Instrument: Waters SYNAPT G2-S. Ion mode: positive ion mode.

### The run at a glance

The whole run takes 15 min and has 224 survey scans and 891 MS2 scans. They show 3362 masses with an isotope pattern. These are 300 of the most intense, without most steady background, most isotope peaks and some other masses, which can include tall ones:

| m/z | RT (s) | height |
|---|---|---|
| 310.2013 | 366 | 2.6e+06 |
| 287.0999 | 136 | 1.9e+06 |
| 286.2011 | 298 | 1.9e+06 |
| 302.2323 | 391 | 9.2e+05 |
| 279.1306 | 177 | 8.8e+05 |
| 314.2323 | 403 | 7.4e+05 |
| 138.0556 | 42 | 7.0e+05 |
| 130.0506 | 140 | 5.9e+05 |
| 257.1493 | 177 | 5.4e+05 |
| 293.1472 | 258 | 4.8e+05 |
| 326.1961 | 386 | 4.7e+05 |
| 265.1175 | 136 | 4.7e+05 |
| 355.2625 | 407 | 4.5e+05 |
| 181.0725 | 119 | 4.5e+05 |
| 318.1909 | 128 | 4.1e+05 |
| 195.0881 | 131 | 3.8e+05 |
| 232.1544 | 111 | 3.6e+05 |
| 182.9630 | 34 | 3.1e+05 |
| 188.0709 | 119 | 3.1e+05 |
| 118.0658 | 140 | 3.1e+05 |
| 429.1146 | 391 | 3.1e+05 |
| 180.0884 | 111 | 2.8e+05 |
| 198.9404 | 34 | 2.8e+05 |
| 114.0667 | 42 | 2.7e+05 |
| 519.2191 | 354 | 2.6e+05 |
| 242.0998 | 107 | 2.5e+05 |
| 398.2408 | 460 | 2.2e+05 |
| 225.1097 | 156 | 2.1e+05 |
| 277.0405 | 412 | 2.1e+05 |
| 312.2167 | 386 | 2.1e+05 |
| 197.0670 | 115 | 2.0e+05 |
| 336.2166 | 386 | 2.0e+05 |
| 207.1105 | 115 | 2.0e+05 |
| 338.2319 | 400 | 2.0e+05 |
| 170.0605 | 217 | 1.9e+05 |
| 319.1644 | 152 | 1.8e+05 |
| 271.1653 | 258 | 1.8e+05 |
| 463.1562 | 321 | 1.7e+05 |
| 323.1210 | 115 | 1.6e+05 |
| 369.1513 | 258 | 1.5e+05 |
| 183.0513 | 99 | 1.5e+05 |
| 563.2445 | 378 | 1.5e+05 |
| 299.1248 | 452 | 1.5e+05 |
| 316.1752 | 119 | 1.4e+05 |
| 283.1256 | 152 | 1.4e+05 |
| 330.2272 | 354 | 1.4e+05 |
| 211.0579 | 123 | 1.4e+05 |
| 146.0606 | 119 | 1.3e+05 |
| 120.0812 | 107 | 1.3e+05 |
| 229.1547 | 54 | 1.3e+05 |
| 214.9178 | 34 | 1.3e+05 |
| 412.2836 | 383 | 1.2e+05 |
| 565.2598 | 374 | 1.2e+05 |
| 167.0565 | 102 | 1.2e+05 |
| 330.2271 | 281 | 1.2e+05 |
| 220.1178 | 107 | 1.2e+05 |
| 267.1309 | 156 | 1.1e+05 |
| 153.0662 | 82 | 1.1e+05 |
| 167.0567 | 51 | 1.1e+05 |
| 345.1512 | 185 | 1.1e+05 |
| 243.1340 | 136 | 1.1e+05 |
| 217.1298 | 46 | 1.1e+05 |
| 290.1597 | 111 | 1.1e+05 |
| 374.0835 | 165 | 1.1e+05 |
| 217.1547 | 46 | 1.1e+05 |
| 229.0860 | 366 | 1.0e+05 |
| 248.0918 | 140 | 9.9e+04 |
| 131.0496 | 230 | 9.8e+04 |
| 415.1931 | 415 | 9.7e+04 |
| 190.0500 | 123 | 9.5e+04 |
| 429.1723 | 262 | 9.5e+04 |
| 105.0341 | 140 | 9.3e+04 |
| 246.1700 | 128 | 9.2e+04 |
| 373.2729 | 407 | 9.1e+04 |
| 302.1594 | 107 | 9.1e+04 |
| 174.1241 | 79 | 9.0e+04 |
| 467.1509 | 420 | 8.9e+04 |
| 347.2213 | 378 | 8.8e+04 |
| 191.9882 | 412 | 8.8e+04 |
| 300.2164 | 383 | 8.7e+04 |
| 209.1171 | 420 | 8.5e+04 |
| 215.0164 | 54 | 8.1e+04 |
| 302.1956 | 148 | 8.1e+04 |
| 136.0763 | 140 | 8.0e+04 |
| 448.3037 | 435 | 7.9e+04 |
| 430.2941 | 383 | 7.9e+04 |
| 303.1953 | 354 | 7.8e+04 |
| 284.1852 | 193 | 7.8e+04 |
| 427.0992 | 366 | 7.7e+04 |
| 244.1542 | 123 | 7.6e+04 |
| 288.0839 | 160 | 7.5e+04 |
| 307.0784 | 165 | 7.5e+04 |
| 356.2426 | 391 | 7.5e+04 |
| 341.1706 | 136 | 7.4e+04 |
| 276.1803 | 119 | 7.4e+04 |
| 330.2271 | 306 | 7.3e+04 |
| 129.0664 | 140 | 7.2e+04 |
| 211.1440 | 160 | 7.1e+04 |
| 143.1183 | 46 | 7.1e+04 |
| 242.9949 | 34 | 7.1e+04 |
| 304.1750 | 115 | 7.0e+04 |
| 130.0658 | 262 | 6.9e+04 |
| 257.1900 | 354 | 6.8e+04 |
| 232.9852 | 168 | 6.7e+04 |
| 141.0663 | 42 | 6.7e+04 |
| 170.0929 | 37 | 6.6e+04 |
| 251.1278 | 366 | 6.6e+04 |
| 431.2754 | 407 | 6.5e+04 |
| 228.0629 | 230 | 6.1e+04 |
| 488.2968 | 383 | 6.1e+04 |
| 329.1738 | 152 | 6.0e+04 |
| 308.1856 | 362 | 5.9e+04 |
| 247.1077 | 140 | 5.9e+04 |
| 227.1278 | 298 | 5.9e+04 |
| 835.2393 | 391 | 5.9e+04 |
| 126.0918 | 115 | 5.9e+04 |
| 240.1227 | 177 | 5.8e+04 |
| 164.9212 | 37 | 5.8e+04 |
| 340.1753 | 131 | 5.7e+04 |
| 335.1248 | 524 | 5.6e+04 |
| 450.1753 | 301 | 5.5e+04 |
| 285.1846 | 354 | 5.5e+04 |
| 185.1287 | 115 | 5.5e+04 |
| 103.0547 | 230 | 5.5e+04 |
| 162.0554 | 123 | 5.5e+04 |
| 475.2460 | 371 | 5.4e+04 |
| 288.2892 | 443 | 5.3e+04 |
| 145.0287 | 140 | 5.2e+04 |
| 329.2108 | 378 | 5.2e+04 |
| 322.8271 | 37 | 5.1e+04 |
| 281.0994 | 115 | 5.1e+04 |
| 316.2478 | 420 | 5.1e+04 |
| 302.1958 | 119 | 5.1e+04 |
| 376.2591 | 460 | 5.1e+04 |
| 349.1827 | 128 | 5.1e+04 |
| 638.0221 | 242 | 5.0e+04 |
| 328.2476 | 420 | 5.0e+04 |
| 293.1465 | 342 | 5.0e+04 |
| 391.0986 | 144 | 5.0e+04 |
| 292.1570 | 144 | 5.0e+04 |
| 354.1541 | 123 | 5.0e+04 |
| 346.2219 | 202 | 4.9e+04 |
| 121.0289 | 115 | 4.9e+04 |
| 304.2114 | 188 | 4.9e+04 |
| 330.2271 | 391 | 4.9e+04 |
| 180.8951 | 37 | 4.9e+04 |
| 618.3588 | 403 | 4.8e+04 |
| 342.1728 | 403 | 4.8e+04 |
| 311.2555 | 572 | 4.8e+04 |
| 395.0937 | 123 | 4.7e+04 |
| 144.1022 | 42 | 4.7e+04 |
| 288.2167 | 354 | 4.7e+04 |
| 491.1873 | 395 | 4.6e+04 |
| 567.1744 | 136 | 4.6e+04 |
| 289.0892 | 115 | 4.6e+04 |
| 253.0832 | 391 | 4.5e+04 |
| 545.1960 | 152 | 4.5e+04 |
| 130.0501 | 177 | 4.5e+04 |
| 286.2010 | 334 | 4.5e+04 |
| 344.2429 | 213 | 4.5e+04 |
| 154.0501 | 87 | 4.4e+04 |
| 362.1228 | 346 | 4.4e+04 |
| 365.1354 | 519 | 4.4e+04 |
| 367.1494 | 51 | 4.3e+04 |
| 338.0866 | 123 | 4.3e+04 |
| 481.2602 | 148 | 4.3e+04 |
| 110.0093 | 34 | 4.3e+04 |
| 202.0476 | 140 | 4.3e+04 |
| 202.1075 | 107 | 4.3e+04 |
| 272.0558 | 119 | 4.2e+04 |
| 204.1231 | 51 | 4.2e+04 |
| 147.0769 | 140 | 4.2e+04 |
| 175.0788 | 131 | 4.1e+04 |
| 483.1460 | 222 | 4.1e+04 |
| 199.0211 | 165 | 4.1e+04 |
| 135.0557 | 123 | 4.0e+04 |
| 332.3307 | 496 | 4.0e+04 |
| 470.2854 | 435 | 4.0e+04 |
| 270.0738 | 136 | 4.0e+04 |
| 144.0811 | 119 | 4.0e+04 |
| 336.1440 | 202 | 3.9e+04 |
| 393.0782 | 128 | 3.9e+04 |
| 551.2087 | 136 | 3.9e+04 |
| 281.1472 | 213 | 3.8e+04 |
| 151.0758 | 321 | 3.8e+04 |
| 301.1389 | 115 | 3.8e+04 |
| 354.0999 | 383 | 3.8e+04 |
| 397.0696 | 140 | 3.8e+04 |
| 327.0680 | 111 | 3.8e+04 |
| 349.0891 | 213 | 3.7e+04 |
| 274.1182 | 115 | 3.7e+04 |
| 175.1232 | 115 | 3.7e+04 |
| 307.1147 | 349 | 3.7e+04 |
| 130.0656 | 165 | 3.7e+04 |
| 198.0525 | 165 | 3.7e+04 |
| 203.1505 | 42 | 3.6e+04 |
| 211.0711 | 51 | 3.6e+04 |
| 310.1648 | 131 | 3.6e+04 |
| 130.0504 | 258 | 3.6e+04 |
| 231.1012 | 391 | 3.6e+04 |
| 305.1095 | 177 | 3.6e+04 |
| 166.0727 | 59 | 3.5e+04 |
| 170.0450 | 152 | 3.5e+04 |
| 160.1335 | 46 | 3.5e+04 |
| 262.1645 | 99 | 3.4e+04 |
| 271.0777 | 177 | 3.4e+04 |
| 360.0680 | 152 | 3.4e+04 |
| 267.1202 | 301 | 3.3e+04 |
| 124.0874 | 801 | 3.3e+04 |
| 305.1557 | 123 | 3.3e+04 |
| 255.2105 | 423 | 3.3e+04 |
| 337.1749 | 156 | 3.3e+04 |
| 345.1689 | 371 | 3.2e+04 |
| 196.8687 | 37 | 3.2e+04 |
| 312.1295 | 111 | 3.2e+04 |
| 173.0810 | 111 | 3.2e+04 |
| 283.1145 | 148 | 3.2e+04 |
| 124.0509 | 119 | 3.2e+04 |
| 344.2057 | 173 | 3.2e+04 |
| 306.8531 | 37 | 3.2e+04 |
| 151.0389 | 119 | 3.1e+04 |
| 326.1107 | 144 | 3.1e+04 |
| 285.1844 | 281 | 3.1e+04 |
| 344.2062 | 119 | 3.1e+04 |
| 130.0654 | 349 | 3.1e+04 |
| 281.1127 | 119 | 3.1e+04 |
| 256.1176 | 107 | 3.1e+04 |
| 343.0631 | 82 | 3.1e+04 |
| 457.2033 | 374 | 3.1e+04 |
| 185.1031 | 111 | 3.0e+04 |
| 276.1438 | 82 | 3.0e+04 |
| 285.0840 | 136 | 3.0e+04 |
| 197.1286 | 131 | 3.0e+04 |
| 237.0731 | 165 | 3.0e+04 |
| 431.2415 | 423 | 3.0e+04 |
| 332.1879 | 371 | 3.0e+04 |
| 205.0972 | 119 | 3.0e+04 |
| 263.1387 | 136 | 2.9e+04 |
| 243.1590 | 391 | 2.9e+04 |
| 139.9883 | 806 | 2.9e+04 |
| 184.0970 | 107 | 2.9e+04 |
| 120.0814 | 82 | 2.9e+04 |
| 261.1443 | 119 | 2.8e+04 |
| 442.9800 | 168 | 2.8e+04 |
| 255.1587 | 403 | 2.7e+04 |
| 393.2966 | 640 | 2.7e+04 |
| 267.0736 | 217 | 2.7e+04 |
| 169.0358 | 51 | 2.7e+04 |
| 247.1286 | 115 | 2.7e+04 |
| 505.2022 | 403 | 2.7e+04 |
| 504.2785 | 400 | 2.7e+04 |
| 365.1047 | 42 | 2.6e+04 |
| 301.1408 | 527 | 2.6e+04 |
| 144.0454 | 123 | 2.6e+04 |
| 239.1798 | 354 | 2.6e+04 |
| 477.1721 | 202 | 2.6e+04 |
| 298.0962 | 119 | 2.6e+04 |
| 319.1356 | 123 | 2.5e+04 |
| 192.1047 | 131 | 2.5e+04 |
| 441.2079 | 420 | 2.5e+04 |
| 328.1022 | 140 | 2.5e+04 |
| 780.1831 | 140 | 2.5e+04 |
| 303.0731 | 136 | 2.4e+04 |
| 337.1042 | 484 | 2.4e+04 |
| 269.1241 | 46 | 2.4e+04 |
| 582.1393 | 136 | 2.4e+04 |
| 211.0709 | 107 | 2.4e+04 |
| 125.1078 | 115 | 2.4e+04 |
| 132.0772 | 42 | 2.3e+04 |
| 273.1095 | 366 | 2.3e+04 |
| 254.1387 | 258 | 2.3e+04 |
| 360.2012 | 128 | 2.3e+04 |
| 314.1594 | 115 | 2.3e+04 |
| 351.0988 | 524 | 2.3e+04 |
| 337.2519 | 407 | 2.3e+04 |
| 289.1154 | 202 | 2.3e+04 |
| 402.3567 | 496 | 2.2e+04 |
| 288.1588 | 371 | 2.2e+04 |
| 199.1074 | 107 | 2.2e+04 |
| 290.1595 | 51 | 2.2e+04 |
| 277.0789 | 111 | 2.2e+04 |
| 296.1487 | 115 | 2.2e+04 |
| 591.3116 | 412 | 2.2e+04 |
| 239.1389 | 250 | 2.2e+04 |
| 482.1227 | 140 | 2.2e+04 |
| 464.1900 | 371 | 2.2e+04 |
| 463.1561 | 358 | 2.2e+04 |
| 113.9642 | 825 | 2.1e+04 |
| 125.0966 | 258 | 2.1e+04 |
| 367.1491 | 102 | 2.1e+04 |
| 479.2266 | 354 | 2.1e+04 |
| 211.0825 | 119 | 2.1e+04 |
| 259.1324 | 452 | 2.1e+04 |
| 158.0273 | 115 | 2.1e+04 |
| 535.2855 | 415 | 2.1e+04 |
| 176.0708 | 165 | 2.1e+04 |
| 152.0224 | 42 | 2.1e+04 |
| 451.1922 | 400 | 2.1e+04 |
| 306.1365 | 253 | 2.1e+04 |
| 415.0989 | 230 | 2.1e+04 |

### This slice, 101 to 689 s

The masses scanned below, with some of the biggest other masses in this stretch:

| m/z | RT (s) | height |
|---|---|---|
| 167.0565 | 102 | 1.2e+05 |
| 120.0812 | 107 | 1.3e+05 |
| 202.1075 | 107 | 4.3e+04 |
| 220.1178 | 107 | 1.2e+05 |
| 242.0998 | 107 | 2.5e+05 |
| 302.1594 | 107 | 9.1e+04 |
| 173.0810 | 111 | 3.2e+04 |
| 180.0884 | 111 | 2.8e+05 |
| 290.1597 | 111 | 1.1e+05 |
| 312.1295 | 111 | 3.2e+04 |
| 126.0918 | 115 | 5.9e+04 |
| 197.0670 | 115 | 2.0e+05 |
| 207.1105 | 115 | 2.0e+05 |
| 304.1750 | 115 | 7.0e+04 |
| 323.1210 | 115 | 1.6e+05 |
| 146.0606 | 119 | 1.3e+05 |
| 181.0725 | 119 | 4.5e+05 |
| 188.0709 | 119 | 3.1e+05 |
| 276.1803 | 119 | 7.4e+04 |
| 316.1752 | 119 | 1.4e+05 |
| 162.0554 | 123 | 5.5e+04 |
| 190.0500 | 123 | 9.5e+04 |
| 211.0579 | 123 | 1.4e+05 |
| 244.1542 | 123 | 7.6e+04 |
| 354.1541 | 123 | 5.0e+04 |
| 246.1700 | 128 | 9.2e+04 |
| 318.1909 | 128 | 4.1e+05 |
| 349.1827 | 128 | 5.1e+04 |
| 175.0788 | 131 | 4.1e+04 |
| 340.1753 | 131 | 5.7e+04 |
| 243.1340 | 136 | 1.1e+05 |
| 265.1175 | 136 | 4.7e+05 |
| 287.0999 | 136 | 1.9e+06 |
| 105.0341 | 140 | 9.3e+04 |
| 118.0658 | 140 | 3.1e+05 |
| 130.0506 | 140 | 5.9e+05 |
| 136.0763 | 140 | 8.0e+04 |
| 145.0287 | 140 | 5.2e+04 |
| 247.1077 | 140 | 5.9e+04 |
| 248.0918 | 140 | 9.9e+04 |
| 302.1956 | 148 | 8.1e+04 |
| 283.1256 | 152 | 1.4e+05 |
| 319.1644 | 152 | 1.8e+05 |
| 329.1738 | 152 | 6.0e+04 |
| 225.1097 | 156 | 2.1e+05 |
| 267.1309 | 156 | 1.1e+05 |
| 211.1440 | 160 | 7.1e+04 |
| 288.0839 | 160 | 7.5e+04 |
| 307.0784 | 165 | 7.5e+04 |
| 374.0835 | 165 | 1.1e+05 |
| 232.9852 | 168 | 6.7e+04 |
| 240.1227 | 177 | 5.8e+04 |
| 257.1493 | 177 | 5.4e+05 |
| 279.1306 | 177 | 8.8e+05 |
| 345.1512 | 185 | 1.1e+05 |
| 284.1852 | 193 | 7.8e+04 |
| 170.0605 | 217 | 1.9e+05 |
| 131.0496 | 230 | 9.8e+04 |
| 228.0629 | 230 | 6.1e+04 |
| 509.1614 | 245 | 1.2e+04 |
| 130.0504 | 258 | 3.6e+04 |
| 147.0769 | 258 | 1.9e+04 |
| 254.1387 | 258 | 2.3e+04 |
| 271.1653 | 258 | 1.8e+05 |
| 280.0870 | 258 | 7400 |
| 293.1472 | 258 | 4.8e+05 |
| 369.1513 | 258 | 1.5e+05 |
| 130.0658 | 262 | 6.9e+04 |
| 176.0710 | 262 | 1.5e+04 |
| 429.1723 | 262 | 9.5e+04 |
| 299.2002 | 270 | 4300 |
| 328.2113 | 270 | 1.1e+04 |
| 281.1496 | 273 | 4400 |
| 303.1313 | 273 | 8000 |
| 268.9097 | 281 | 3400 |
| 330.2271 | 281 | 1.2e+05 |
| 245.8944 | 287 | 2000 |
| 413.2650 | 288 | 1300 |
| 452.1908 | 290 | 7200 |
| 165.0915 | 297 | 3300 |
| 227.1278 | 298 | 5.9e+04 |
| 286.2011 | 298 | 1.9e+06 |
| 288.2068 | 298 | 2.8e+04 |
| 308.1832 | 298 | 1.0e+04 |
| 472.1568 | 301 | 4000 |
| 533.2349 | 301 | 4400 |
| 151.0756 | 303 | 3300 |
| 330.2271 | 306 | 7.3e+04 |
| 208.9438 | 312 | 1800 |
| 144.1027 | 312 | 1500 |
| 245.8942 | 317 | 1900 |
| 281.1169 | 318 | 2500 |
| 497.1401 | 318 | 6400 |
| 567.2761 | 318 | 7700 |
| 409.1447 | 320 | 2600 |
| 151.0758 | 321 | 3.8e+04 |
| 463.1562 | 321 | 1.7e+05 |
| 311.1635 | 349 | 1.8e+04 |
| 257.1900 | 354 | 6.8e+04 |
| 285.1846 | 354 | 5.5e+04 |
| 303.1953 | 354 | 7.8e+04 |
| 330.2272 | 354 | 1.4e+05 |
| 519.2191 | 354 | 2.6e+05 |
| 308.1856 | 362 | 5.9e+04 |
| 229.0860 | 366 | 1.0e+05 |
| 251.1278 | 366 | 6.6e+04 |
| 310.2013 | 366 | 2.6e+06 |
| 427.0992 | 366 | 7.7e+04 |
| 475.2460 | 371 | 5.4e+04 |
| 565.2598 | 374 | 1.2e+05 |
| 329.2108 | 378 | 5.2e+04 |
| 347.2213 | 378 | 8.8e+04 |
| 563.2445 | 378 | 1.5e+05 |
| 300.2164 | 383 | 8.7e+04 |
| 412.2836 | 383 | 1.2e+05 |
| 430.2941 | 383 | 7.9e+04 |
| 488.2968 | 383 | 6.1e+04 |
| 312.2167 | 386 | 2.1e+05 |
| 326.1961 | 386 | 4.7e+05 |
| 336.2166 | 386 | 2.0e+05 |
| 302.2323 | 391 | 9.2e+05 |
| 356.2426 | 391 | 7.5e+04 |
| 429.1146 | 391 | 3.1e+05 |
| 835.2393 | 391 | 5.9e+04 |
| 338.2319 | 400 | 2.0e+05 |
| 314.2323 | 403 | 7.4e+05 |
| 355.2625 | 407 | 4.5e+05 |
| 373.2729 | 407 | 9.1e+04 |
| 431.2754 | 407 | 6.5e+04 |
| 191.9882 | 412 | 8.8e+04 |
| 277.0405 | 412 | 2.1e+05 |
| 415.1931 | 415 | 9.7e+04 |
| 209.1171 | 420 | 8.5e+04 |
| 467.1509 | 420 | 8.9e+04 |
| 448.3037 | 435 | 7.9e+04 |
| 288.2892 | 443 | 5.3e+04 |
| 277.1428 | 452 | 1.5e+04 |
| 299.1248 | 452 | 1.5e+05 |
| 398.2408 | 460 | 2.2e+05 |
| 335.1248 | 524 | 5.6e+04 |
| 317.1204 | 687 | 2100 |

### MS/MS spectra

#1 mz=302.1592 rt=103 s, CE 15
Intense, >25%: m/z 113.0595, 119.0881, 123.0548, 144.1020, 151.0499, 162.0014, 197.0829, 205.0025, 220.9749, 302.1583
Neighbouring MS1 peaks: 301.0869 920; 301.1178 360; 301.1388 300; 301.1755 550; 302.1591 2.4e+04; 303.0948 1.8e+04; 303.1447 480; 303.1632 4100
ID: Ion formula probably C14H24NO6+. A better scan would help confirm this. Some main peaks are unassigned, so the spectrum may be mixed.

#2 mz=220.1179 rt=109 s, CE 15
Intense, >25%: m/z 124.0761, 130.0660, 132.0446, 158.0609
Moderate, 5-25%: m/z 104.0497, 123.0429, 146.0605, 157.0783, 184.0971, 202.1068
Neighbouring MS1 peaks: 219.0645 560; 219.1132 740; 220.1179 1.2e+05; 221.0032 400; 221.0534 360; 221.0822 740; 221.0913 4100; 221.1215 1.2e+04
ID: [M+H]+ of C9H17NO5, probably pantothenic acid, CC(C)(CO)C(O)C(=O)NCCC(=O)O. A better scan would help confirm this. Confidence 0.75.
Fragment ions: 104.0497 C7H6N+; 123.0429 C7H7O2+; 124.0761 C7H10NO+; 130.0660 C9H8N+; 132.0446 C8H6NO+; 184.0971 C9H14NO3+ (2 H2O lost); 202.1068 C9H16NO4+ (H2O lost)
Structure candidates for C9H17NO5 [M+H]+, most likely first: 0.75 pantothenic acid, CC(C)(CO)C(O)C(=O)NCCC(=O)O; 0.03 3-[(2,4-dihydroxy-4-methylpentanoyl)amino]propanoic acid, CC(C)(O)CC(O)C(=O)NCCC(=O)O; 0.22 other

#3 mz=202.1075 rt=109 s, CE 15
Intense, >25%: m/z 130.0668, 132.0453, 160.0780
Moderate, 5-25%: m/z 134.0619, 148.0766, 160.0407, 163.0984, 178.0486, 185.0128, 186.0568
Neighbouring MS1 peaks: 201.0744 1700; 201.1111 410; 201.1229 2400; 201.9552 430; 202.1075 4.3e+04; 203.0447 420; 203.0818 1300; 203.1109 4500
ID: Comes out with scan 2, and together they fit one molecule, C9H17NO5, as [M+H]+ there and [M+H-H2O]+ here. So this ion is probably C9H16NO4+.

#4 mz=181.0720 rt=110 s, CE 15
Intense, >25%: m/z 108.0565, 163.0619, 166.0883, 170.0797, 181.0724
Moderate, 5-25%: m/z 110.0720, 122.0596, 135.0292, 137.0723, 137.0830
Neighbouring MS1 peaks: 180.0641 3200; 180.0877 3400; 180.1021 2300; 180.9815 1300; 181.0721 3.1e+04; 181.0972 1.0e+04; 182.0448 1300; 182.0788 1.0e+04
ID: Ion formula C7H9N4O2+; adduct and structure open. A better scan would help confirm this.

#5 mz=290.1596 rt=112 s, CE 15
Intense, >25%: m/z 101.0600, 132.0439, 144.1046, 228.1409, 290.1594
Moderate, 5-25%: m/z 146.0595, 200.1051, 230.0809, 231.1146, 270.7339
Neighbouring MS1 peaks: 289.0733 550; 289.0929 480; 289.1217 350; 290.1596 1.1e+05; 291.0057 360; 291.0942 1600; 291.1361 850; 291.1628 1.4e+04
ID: Ion formula probably C13H24NO6+. A better scan would help confirm this.

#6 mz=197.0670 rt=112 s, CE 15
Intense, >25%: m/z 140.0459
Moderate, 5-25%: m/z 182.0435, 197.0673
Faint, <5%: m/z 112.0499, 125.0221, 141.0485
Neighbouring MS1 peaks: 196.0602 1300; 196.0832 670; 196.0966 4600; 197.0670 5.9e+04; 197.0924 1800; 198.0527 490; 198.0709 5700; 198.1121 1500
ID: [M+H]+ of C7H8N4O3; best candidate, uncertain: 1,7-dimethyluric acid, Cn1c(=O)[nH]c2[nH]c(=O)n(C)c2c1=O. Confidence 0.58. Class: Imidazopyrimidines.
Fragment ions: 112.0499 C4H6N3O+ (C3H3NO2 lost); 140.0459 C5H6N3O2+ (C2H3NO lost); 197.0673 C7H9N4O3+ precursor
Structure candidates for C7H8N4O3 [M+H]+, most likely first: 0.58 1,7-dimethyluric acid, Cn1c(=O)[nH]c2[nH]c(=O)n(C)c2c1=O; 0.03 6,8-dihydroxy-3,7-dimethylpurin-2-one, Cn1c(=O)[nH]c(=O)c2c1[nH]c(=O)n2C; 0.39 other

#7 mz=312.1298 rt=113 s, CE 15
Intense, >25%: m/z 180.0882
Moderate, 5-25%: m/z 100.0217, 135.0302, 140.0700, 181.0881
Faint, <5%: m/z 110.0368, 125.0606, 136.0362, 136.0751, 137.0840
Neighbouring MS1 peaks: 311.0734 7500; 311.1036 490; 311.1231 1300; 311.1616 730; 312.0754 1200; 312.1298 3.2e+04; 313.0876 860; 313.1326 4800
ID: [M+H]+ of C12H17N5O5, probably N2,N2-Dimethylguanosine, CN(C)c1nc2c(ncn2C2OC(CO)C(O)C2O)c(=O)[nH]1. Confidence 0.83. Class: Purine nucleosides.
Fragment ions: 140.0700 C7H10NO2+ (C5H8N4O3 lost); 180.0882 C7H10N5O+ from *n1cnc2c(=O)[nH]c(N(C)C)nc21
Structure candidates for C12H17N5O5 [M+H]+, most likely first: 0.83 N2,N2-Dimethylguanosine, CN(C)c1nc2c(ncn2C2OC(CO)C(O)C2O)c(=O)[nH]1; 0.17 other

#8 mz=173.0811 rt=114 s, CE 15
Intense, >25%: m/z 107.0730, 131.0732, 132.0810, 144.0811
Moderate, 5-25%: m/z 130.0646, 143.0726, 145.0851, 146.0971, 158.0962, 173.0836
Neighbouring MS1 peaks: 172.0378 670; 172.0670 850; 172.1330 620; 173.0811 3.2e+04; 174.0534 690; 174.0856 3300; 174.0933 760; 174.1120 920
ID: Ion formula probably C8H13O4+. May be an in-source fragment. Some main peaks are unassigned, so the spectrum may be mixed.

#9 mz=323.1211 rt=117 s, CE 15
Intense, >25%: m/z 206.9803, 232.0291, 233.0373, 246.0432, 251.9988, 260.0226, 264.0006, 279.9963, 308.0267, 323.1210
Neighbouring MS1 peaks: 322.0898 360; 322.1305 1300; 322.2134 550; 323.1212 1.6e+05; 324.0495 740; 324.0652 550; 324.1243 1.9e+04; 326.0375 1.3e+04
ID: Ion formula probably C13H20N2NaO6+. This spectrum alone may not be enough to confirm it. Some main peaks are unassigned, so the spectrum may be mixed.

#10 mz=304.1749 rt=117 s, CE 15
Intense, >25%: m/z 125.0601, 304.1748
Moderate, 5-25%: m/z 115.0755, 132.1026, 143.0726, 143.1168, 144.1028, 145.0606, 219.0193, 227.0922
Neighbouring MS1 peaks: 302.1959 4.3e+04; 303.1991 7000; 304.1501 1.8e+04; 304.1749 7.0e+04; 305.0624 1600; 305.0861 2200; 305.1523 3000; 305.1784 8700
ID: A weak lead: CAR 7:1;O2, C14H25NO6, [M+H]+. Confidence 0.59.
Fragment ions: 115.0755 C6H11O2+ (C8H15NO4 lost); 125.0601 C7H9O2+ (C7H17NO4 lost); 132.1026 C6H14NO2+ (C8H12O4 lost); 144.1028 C7H14NO2+ (C7H12O4 lost); 227.0922 C11H15O5+; 304.1748 C14H26NO6+ precursor

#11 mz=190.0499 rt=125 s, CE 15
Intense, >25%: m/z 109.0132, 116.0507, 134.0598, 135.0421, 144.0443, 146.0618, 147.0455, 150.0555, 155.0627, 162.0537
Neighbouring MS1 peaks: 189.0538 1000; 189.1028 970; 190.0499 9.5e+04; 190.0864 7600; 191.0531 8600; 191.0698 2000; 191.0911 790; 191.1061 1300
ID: Ion formula C10H8NO3+; adduct and structure open.

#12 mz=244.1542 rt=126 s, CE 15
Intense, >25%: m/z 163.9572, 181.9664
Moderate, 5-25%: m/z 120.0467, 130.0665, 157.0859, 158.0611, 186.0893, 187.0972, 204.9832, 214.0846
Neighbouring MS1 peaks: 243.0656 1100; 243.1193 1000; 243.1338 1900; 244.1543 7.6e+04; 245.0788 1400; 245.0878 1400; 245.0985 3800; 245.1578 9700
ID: Ion formula probably C12H22NO4+. A better scan would help confirm this. Some main peaks are unassigned, so the spectrum may be mixed.

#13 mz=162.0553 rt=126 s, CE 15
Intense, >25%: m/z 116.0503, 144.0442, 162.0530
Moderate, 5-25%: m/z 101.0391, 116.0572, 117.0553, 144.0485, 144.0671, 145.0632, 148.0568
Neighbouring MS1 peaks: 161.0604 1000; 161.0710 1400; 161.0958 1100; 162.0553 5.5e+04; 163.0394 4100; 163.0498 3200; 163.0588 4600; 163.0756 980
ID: Losses from the precursor: H2O to 144.0442, CH2O2 to 116.0503. Tentative formulas, best first: C9H8NO2+ 0.98. Top candidate: [M+H]+ of C9H7NO2. Assuming C9H8NO2+: peaks explained: 144.0442 C9H6NO+, 116.0503 C8H6N+, 101.0391 C8H5+. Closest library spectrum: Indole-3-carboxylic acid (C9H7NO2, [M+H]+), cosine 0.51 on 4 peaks; too weak to name it.

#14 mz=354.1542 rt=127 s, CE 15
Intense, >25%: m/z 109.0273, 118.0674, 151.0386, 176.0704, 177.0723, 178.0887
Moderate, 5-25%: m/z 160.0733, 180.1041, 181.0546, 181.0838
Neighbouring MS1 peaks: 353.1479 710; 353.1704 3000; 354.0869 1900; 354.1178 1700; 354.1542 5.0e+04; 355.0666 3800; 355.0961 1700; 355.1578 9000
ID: Ion formula probably C17H24NO7+. A better scan would help confirm this. Some main peaks are unassigned, so the spectrum may be mixed.

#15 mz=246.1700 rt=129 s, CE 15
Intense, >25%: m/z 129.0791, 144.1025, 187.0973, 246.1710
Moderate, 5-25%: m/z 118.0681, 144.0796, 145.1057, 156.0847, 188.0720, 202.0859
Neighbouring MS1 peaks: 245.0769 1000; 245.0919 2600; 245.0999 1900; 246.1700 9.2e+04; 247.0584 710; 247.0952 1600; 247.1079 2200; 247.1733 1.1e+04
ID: Ion formula probably C12H24NO4+. Confidence 0.81.
Fragment ions: 144.0796 C10H10N+; 144.1025 C7H14NO2+ (C5H10O2 lost); 187.0973 C9H15O4+ (C3H9N lost); 246.1710 C12H24NO4+ precursor

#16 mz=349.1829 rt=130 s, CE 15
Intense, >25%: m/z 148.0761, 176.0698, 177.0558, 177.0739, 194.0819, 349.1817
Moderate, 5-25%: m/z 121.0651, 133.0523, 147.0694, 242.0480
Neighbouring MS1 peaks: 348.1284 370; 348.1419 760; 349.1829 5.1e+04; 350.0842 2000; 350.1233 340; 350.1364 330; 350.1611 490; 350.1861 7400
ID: No confident formula. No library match.

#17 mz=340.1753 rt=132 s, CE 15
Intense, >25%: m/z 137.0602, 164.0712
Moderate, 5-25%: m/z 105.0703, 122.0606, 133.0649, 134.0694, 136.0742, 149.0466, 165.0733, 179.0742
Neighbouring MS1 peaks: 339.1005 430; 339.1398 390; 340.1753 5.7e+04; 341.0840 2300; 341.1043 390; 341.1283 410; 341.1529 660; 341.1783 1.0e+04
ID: Ion C17H26NO6+, likely [M+H]+ of C17H25NO6; structure open. A better scan would help confirm this. Confidence 0.83.
Fragment ions: 105.0703 C8H9+; 122.0606 C7H8NO+; 133.0649 C9H9O+; 137.0602 C8H9O2+; 164.0712 C9H10NO2+ (C8H16O4 lost)
Structure candidates for C17H25NO6 [M+H]+, most likely first: 0.14 COc1cc(CCC(=O)OC(CC(=O)[O-])C[N+](C)(C)C)ccc1O (in silico); 0.86 other

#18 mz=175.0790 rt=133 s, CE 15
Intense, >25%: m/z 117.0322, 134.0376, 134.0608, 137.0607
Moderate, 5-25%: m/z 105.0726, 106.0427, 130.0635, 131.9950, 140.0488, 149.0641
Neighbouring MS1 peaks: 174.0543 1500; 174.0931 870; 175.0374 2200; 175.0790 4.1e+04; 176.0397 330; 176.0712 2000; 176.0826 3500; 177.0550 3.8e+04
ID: No confident formula. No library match.

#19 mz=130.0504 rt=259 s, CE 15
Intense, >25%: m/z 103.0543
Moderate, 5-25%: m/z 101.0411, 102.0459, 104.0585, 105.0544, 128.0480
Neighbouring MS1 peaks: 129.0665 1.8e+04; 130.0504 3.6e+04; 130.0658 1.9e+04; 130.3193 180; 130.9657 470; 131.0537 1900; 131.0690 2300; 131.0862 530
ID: No confident formula. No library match.

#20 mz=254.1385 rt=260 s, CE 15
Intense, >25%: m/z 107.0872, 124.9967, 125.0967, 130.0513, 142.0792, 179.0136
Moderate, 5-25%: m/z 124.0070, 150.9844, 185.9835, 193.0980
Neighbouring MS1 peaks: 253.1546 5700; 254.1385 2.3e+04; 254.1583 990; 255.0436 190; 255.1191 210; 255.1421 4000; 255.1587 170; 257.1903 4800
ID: Ion formula probably C13H20NO4+. Some main peaks are unassigned, so the spectrum may be mixed.

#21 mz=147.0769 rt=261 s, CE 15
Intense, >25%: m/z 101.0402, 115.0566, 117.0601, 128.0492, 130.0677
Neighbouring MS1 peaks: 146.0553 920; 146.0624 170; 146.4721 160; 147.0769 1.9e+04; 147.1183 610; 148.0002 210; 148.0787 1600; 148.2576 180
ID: Ion formula probably C5H11N2O3+. May be an in-source fragment. Some main peaks are unassigned, so the spectrum may be mixed.

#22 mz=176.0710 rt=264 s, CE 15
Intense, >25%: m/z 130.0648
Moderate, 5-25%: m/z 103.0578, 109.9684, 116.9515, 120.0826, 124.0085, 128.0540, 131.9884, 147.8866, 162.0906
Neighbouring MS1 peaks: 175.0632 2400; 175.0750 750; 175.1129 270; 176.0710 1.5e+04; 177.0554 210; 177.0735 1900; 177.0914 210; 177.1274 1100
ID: Ion C10H10NO2+, likely [M+H]+ of C10H9NO2; structure open. Confidence 0.89.
Fragment ions: 130.0648 C9H8N+ (CH2O2 lost)
Structure candidates for C10H9NO2 [M+H]+, most likely first: 0.22 Indole-3-acetic acid, O=C(O)Cc1c[nH]c2ccccc12; 0.78 other

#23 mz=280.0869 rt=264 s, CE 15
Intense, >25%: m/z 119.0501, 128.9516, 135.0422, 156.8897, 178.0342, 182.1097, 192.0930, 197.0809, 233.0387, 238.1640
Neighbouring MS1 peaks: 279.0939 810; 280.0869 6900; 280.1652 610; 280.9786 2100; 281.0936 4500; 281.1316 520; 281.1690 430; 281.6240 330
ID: Losses from the precursor: H3PO4 to 182.1097. No confident formula. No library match.

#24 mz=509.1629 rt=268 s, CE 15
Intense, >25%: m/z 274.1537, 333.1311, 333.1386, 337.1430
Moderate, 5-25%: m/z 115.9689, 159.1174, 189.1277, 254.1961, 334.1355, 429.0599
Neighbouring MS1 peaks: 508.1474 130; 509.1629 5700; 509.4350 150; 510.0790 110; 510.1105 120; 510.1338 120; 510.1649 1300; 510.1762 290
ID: Ion formula probably C22H30NaO12+. Confidence 0.58.
Fragment ions: 159.1174 C12H15+; 189.1277 C13H17O+; 333.1311 C16H22NaO6+ (C6H8O6 lost); 333.1386 C11H25O11+ (C11H5NaO lost)

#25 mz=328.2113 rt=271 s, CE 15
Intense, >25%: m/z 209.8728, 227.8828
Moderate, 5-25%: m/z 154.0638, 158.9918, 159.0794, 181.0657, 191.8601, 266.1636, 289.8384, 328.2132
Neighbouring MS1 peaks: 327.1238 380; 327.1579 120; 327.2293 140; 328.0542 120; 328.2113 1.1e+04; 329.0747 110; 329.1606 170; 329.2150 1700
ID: Ion formula probably C17H30NO5+. This spectrum alone may not be enough to confirm it. Some main peaks are unassigned, so the spectrum may be mixed.

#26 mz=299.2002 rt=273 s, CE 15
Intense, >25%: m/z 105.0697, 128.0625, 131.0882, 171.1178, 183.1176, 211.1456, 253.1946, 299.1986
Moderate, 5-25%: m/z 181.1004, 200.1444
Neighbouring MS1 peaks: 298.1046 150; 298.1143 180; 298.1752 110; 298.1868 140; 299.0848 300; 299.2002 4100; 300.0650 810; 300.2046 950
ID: Ion formula C20H27O2+; adduct and structure open.

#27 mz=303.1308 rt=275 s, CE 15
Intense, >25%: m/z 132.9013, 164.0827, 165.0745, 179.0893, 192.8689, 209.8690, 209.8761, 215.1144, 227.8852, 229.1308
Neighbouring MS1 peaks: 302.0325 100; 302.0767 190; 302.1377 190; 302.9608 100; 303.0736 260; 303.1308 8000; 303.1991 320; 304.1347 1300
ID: Ion formula probably C14H20N2NaO4+. Another ion of the same compound would help confirm this. Some main peaks are unassigned, so the spectrum may be mixed.

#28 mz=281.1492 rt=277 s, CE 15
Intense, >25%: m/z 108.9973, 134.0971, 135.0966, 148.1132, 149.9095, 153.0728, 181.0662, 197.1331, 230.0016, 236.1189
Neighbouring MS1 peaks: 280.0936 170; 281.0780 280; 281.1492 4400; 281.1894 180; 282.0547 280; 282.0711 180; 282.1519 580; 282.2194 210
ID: Ion formula probably C14H21N2O4+. A better scan would help confirm this. Some main peaks are unassigned, so the spectrum may be mixed.

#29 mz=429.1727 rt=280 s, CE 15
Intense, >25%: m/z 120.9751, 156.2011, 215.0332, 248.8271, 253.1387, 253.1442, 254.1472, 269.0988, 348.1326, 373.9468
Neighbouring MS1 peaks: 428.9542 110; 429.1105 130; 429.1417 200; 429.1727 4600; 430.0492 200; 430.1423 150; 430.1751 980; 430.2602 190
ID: Ion formula C18H30NaO10+; adduct and structure open. A better scan would help confirm this. Some main peaks are unassigned, so the spectrum may be mixed.

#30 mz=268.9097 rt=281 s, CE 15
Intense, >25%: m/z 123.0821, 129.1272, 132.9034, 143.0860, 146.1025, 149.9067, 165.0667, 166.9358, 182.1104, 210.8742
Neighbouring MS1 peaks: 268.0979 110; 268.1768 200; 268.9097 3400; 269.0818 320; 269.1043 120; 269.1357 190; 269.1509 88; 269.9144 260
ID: No confident formula. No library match.

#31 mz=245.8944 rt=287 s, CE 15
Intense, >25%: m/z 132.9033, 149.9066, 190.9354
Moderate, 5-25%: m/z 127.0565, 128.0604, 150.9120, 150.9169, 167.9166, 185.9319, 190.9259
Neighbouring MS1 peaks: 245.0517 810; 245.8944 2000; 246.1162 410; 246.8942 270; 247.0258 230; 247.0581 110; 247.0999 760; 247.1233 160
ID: Reads as inorganic or metal-containing ion. Confidence 0.80.

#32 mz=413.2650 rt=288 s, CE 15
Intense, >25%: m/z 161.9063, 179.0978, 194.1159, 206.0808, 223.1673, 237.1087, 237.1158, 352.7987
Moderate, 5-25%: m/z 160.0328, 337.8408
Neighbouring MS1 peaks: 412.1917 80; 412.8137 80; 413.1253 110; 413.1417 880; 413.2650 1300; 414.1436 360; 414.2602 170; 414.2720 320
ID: No confident formula. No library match. The spectrum may be mixed.

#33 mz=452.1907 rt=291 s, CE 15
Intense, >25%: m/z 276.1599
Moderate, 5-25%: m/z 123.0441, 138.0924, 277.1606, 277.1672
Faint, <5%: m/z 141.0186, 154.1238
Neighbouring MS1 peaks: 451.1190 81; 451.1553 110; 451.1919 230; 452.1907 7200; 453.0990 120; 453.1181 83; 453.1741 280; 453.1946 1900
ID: Ion C22H30NO9+, likely [M+H]+ of C22H29NO9; structure open. Confidence 0.74. Class: Organooxygen compounds.
Fragment ions: 123.0441 C7H7O2+; 138.0924 C8H12NO+; 276.1599 C16H22NO3+ (C6H8O6 lost)

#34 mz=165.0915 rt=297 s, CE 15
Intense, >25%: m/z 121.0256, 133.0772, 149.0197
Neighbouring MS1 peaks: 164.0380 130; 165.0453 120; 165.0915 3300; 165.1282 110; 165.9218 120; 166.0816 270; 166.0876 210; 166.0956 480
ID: Ion formula C10H13O2+; adduct and structure open. A better scan would help confirm this. Some main peaks are unassigned, so the spectrum may be mixed.

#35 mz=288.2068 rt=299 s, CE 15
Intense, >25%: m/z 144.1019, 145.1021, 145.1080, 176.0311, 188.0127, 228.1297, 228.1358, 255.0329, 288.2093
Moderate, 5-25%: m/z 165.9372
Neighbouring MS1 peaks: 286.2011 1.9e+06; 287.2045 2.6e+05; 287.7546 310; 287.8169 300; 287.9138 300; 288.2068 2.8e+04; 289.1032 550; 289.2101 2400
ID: Small ions: 145.1021 C11H13+. No confident formula. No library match.

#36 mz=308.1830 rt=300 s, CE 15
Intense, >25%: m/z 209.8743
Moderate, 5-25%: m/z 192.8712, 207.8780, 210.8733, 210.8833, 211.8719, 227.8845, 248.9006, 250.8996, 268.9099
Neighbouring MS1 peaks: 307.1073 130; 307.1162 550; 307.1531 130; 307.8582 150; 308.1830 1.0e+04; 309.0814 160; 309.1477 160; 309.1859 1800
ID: Ion formula C15H27NNaO4+; adduct and structure open. Another ion of the same compound would help confirm this. Some main peaks are unassigned, so the spectrum may be mixed.

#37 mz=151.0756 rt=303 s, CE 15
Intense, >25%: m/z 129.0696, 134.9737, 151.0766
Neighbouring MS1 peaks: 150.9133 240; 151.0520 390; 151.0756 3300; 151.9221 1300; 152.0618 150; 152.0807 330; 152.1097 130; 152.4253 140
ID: Ion formula C9H11O2+; adduct and structure open. A better scan would help confirm this. Some main peaks are unassigned, so the spectrum may be mixed.

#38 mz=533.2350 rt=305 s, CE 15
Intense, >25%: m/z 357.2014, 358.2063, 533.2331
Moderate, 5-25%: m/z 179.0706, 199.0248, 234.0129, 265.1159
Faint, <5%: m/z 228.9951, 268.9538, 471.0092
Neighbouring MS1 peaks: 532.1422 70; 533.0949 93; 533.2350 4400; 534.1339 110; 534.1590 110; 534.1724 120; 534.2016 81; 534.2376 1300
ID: Ion formula probably C26H38NaO10+. Confidence 0.83.
Fragment ions: 179.0706 C10H11O3+; 199.0248 C8H7O6+; 228.9951 C6H6NaO8+; 357.2014 C20H30NaO4+ (C6H8O6 lost); 533.2331 C26H38NaO10+ precursor

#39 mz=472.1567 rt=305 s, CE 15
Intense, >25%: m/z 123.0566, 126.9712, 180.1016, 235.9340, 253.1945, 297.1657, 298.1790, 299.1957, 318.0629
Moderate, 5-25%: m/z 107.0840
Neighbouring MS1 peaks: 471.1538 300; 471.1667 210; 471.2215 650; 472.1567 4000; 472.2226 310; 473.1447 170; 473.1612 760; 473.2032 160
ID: Ion formula C22H27NNaO9+; adduct and structure open. Another ion of the same compound would help confirm this.

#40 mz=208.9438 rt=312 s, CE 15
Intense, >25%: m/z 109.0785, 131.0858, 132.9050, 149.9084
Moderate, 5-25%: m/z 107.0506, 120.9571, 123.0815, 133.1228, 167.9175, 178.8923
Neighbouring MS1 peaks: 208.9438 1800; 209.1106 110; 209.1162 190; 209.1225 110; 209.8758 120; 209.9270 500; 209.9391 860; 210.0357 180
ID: No confident formula. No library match. The spectrum may be mixed.

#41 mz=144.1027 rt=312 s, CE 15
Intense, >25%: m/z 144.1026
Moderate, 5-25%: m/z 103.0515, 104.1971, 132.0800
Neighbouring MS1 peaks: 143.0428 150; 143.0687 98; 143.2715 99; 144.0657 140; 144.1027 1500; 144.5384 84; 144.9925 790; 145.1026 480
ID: Ion formula C7H14NO2+; adduct and structure open. A better scan would help confirm this. The spectrum may be mixed.

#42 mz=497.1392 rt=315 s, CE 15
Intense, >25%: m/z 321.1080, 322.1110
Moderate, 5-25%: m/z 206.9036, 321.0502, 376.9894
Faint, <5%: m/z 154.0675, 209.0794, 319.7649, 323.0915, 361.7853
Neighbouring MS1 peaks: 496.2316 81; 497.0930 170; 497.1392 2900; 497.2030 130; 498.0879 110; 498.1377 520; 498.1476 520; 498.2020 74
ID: Ion formula probably C24H26NaO10+. A better scan would help confirm this. Confidence 0.74.
Fragment ions: 321.1080 C18H18NaO4+ (C6H8O6 lost)

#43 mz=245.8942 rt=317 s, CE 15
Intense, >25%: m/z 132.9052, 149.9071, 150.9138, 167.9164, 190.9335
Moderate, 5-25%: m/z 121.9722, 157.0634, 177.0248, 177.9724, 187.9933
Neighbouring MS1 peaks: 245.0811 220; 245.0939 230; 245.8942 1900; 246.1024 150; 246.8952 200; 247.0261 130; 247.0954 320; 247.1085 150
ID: Reads as inorganic or metal-containing ion. Confidence 0.80.

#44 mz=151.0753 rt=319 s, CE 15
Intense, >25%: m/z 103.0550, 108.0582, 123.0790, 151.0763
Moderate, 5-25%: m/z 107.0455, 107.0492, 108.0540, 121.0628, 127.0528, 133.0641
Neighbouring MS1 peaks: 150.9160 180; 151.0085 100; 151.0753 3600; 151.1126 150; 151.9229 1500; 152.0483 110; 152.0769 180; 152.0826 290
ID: Ion C9H11O2+, likely [M+H]+ of C9H10O2; structure open. Confidence 0.71.
Fragment ions: 103.0550 C8H7+ (CH4O2 lost); 107.0492 C7H7O+ (C2H4O lost); 133.0641 C9H9O+ (H2O lost); 151.0763 C9H11O2+ precursor
Structure candidates for C9H10O2 [M+H]+, most likely first: 0.11 5a-methyl-6,6a-dihydrocyclopropa[g][1,3]benzodioxole, CC12C=CC3=C(OCO3)C1C2; 0.05 2,3-dihydrocyclopenta[b]pyran-2-ylmethanol, OCC1CC=C2C=CC=C2O1; 0.05 5-methyl-8H-cyclohepta[d][1,3]dioxole, CC1=CC2=C(CC=C1)OCO2; 0.79 other

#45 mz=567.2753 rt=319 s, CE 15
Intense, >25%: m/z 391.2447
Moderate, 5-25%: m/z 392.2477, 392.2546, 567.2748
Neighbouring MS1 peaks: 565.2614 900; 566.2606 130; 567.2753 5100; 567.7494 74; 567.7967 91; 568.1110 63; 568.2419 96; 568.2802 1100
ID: Ion C27H44NaO11+, likely [M+Na]+ of C27H44O11; structure open. Confidence 0.89.
Fragment ions: 391.2447 C21H36NaO5+ (C6H8O6 lost); 567.2748 C27H44NaO11+ precursor

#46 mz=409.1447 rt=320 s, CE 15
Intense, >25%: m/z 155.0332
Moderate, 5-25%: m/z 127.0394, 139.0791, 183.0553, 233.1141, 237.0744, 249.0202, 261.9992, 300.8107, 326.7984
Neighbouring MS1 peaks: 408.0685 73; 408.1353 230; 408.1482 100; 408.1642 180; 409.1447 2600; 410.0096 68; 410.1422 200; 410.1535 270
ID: Losses from the precursor: C6H8O6 to 233.1141. No confident formula. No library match.

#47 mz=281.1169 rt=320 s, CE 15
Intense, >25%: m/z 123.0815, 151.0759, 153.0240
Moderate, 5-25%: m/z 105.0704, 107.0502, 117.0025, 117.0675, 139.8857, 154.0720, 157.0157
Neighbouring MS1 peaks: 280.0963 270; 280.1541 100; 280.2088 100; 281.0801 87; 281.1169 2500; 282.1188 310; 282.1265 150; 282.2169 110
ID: Ion formula probably C18H17O3+. A better scan would help confirm this. Some main peaks are unassigned, so the spectrum may be mixed.

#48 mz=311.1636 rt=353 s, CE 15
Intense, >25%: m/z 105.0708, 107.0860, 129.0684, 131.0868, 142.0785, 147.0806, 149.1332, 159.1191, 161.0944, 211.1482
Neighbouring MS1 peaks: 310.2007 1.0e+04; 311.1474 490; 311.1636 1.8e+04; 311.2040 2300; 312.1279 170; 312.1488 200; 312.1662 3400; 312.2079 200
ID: Ion formula C20H23O3+; adduct and structure open. Confidence 1.00.
Fragment ions: 105.0708 C8H9+; 107.0860 C8H11+; 131.0868 C10H11+ (C10H12O3 lost); 147.0806 C10H11O+ (C10H12O2 lost); 149.1332 C11H17+ (C9H6O3 lost); 211.1482 C16H19+ (C4H4O3 lost)

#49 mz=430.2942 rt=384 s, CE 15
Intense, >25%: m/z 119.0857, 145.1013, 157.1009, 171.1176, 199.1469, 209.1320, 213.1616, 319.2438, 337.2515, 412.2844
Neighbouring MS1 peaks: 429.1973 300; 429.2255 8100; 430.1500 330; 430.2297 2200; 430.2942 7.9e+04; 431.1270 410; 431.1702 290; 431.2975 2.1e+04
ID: Ion formula C26H40NO4+; adduct and structure open. Confidence 1.00. Class: Steroids and steroid derivatives.
Fragment ions: 119.0857 C9H11+; 145.1013 C11H13+; 157.1009 C12H13+; 171.1176 C13H15+; 199.1469 C15H19+; 209.1320 C16H17+; 319.2438 C24H31+; 337.2515 C24H33O+ (C2H7NO3 lost); 412.2844 C26H38NO3+ (H2O lost)

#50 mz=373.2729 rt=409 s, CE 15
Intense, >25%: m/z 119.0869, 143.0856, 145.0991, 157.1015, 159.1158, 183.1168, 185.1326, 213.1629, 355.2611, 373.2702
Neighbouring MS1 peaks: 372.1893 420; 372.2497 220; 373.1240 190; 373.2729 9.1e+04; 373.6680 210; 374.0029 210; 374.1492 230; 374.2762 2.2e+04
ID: [M+H-2H2O]+ of C24H40O5: cholic acid, CC(CCC(=O)O)C1CCC2C3C(O)CC4CC(O)CCC4(C)C3CC(O)C12C, or an isomer much like it. Confidence 0.93. Class: Steroids and steroid derivatives.
Fragment ions: 119.0869 C9H11+; 143.0856 C11H11+; 157.1015 C12H13+; 159.1158 C12H15+; 183.1168 C14H15+ (C10H22O3 lost); 185.1326 C14H17+ (C10H20O3 lost); 213.1629 C16H21+ (C8H16O3 lost); 355.2611 C24H35O2+ (H2O lost); 373.2702 C24H37O3+ precursor
Structure candidates for C24H40O5 [M+H-2H2O]+, most likely first: 0.44 cholic acid, CC(CCC(=O)O)C1CCC2C3C(O)CC4CC(O)CCC4(C)C3CC(O)C12C; 0.05 3a,7a,14a-(OH)3-5b-cholanic acid, CC(CCC(=O)O)C1CCC2(O)C3C(O)CC4CC(O)CCC4(C)C3CCC12C; 0.04 avicholic acid, CC(CCC(=O)O)C1C(O)CC2C3C(O)CC4CC(O)CCC4(C)C3CCC21C; 0.04 CC(CCC(=O)O)C1CC2C3C(O)CC4CC(O)CCC4(C)C3CC(O)C2(C)C1; 0.43 other

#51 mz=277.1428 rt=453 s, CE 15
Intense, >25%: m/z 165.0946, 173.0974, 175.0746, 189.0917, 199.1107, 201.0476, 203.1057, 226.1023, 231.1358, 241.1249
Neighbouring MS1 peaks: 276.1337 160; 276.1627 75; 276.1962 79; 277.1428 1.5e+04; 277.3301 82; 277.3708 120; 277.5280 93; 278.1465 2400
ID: Ion formula C16H21O4+; adduct and structure open. Confidence 0.93.
Fragment ions: 173.0974 C12H13O+ (C4H8O3 lost); 175.0746 C11H11O2+ (C5H10O2 lost); 189.0917 C12H13O2+ (C4H8O2 lost); 199.1107 C14H15O+ (C2H6O3 lost); 203.1057 C13H15O2+ (C3H6O2 lost)

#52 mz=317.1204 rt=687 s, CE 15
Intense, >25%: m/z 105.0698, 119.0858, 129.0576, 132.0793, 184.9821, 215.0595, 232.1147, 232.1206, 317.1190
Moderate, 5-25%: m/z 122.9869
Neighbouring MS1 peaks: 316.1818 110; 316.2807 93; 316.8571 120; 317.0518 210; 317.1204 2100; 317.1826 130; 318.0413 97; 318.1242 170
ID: Small ions: 119.0858 C9H11+, 105.0698 C8H9+. No confident formula. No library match.

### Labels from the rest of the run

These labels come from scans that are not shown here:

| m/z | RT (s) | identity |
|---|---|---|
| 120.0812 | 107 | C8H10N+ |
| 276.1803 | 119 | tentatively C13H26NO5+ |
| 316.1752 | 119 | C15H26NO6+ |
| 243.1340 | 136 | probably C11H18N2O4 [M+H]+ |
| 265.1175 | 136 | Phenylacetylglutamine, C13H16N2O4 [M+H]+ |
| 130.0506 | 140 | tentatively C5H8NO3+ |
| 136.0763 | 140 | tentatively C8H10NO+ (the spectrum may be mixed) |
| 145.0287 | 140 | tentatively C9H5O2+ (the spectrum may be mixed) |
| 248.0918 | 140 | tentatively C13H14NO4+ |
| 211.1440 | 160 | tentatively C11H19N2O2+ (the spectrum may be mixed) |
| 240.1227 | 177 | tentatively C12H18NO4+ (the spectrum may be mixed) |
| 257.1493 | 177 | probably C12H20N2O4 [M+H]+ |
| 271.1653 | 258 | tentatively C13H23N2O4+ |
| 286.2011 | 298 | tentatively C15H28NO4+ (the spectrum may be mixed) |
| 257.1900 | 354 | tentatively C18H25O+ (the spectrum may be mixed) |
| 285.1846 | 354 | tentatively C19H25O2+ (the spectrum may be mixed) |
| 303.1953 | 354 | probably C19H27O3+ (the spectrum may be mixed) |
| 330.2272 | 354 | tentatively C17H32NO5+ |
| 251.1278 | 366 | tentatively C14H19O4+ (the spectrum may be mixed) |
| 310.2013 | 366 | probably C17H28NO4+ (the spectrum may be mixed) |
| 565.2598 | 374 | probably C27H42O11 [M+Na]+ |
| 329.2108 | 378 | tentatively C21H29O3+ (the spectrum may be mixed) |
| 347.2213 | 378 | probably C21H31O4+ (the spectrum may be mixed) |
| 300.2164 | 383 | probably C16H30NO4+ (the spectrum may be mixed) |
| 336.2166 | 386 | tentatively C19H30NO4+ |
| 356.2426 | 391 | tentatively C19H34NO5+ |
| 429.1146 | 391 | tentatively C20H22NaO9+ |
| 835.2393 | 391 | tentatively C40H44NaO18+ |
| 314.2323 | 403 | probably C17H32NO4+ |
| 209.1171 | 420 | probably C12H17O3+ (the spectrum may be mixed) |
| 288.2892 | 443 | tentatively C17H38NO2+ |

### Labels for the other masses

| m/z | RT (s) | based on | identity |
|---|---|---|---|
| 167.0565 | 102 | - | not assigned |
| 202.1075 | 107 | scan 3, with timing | probably [M+H-H2O]+ of the molecule that gives 220.1178 (likely pantothenic acid) |
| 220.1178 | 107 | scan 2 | likely pantothenic acid, C9H17NO5 [M+H]+ |
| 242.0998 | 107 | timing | probably [M+Na]+ of the molecule that gives 220.1178 (likely pantothenic acid) |
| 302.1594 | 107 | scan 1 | tentatively C14H24NO6+ (the spectrum may be mixed) |
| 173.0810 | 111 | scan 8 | tentatively C8H13O4+ (the spectrum may be mixed) |
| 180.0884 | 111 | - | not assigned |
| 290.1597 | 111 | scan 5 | tentatively C13H24NO6+ |
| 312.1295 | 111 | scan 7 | likely N2,N2-Dimethylguanosine, C12H17N5O5 [M+H]+ |
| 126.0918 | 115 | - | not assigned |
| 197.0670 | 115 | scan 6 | tentatively 1,7-dimethyluric acid, C7H8N4O3 [M+H]+ |
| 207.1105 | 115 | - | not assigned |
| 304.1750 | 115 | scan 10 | tentatively CAR 7:1;O2, C14H25NO6 [M+H]+ |
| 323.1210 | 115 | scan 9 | tentatively C13H20N2NaO6+ (the spectrum may be mixed) |
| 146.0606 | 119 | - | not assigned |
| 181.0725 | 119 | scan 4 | probably C7H9N4O2+ |
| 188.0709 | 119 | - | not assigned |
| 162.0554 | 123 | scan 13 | not assigned |
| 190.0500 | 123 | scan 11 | probably C10H8NO3+ |
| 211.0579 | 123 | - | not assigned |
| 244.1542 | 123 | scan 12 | tentatively C12H22NO4+ (the spectrum may be mixed) |
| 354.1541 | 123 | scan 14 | tentatively C17H24NO7+ (the spectrum may be mixed) |
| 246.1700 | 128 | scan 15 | tentatively C12H24NO4+ |
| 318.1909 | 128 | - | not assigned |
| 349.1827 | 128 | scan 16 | not assigned |
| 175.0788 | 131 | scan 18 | not assigned |
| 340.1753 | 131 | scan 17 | probably C17H25NO6 [M+H]+ |
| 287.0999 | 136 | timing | probably [M+Na]+ of the molecule that gives 265.1175 (Phenylacetylglutamine) |
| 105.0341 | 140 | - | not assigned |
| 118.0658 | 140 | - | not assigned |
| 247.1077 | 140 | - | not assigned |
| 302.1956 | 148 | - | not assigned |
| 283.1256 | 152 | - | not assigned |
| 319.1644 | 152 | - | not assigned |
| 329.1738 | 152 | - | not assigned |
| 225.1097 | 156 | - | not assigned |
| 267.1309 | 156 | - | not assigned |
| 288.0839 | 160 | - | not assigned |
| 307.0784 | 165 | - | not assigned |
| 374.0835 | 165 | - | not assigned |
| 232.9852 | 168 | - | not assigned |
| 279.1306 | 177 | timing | probably [M+Na]+ of the molecule that gives 257.1493 (C12H20N2O4) |
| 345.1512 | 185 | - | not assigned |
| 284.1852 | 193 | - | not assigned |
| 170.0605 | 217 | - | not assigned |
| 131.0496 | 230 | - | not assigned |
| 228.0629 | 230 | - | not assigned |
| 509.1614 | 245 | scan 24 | tentatively C22H30NaO12+ |
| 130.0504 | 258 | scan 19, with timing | probably an in-source fragment of the molecule that gives 254.1387 (tentatively C13H20NO4+) |
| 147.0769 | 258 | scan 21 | tentatively C5H11N2O3+ (the spectrum may be mixed) |
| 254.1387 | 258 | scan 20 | tentatively C13H20NO4+ (the spectrum may be mixed) |
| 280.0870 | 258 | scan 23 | not assigned |
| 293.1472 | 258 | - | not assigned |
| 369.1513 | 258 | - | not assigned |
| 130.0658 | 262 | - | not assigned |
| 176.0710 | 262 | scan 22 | probably C10H9NO2 [M+H]+ |
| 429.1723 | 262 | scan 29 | probably C18H30NaO10+ (the spectrum may be mixed) |
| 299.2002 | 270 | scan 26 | probably C20H27O2+ |
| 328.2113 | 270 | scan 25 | tentatively C17H30NO5+ (the spectrum may be mixed) |
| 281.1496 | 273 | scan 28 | tentatively C14H21N2O4+ (the spectrum may be mixed) |
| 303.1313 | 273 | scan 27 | tentatively C14H20N2NaO4+ (the spectrum may be mixed) |
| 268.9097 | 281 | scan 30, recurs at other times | not assigned (perhaps background, or a peak's tail) |
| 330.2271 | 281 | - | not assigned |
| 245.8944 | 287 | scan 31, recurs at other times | probably an inorganic or metal-containing ion (perhaps background, or a peak's tail) |
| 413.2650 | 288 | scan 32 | not assigned |
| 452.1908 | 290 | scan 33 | probably C22H29NO9 [M+H]+ |
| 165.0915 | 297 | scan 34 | probably C10H13O2+ (the spectrum may be mixed) |
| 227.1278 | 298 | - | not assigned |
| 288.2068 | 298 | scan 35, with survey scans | probably an isotope peak of 286.2011 |
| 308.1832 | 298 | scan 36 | probably C15H27NNaO4+ (the spectrum may be mixed) |
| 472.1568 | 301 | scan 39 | probably C22H27NNaO9+ |
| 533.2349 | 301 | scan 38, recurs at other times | tentatively C26H38NaO10+ (perhaps background, or a peak's tail) |
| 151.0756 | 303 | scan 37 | probably C9H11O2+ (the spectrum may be mixed) |
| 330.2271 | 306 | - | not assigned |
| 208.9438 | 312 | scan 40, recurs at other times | not assigned (perhaps background, or a peak's tail) |
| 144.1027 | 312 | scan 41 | probably C7H14NO2+ (the spectrum may be mixed) |
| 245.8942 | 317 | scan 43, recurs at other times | probably an inorganic or metal-containing ion (perhaps background, or a peak's tail) |
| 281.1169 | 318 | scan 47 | tentatively C18H17O3+ (the spectrum may be mixed) |
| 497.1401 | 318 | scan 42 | tentatively C24H26NaO10+ |
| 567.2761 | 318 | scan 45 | probably C27H44O11 [M+Na]+ |
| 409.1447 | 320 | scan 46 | not assigned |
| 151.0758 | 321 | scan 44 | probably C9H10O2 [M+H]+ |
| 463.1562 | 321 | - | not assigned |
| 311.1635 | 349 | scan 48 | C20H23O3+ |
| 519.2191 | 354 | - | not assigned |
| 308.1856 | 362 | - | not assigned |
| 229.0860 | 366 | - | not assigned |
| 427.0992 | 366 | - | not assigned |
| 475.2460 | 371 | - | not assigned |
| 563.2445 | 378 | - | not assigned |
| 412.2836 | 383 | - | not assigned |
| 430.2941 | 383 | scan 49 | C26H40NO4+ |
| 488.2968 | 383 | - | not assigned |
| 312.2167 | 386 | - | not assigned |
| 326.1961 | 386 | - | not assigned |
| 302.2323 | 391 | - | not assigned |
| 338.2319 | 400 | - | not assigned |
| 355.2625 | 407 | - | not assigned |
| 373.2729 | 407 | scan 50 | cholic acid or an isomer, C24H40O5 [M+H-2H2O]+ |
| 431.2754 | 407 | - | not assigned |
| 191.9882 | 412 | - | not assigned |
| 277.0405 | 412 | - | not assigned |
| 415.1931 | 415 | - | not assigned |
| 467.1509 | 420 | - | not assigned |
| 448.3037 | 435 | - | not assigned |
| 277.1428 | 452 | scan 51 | C16H21O4+ |
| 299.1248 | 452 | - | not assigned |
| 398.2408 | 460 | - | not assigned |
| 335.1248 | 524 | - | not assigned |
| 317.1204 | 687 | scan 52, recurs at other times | not assigned (perhaps background, or a peak's tail) |

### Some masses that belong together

- At 107 s, 3 masses probably come from one molecule, likely pantothenic acid (C9H17NO5): 220.1178 [M+H]+, 242.0998 [M+Na]+ and 202.1075 [M+H-H2O]+.
- At 136 s, 2 masses probably come from one molecule, Phenylacetylglutamine (C13H16N2O4): 265.1175 [M+H]+ and 287.0999 [M+Na]+.
- At 177 s, 2 masses probably come from one molecule, C12H20N2O4: 257.1493 [M+H]+ and 279.1306 [M+Na]+.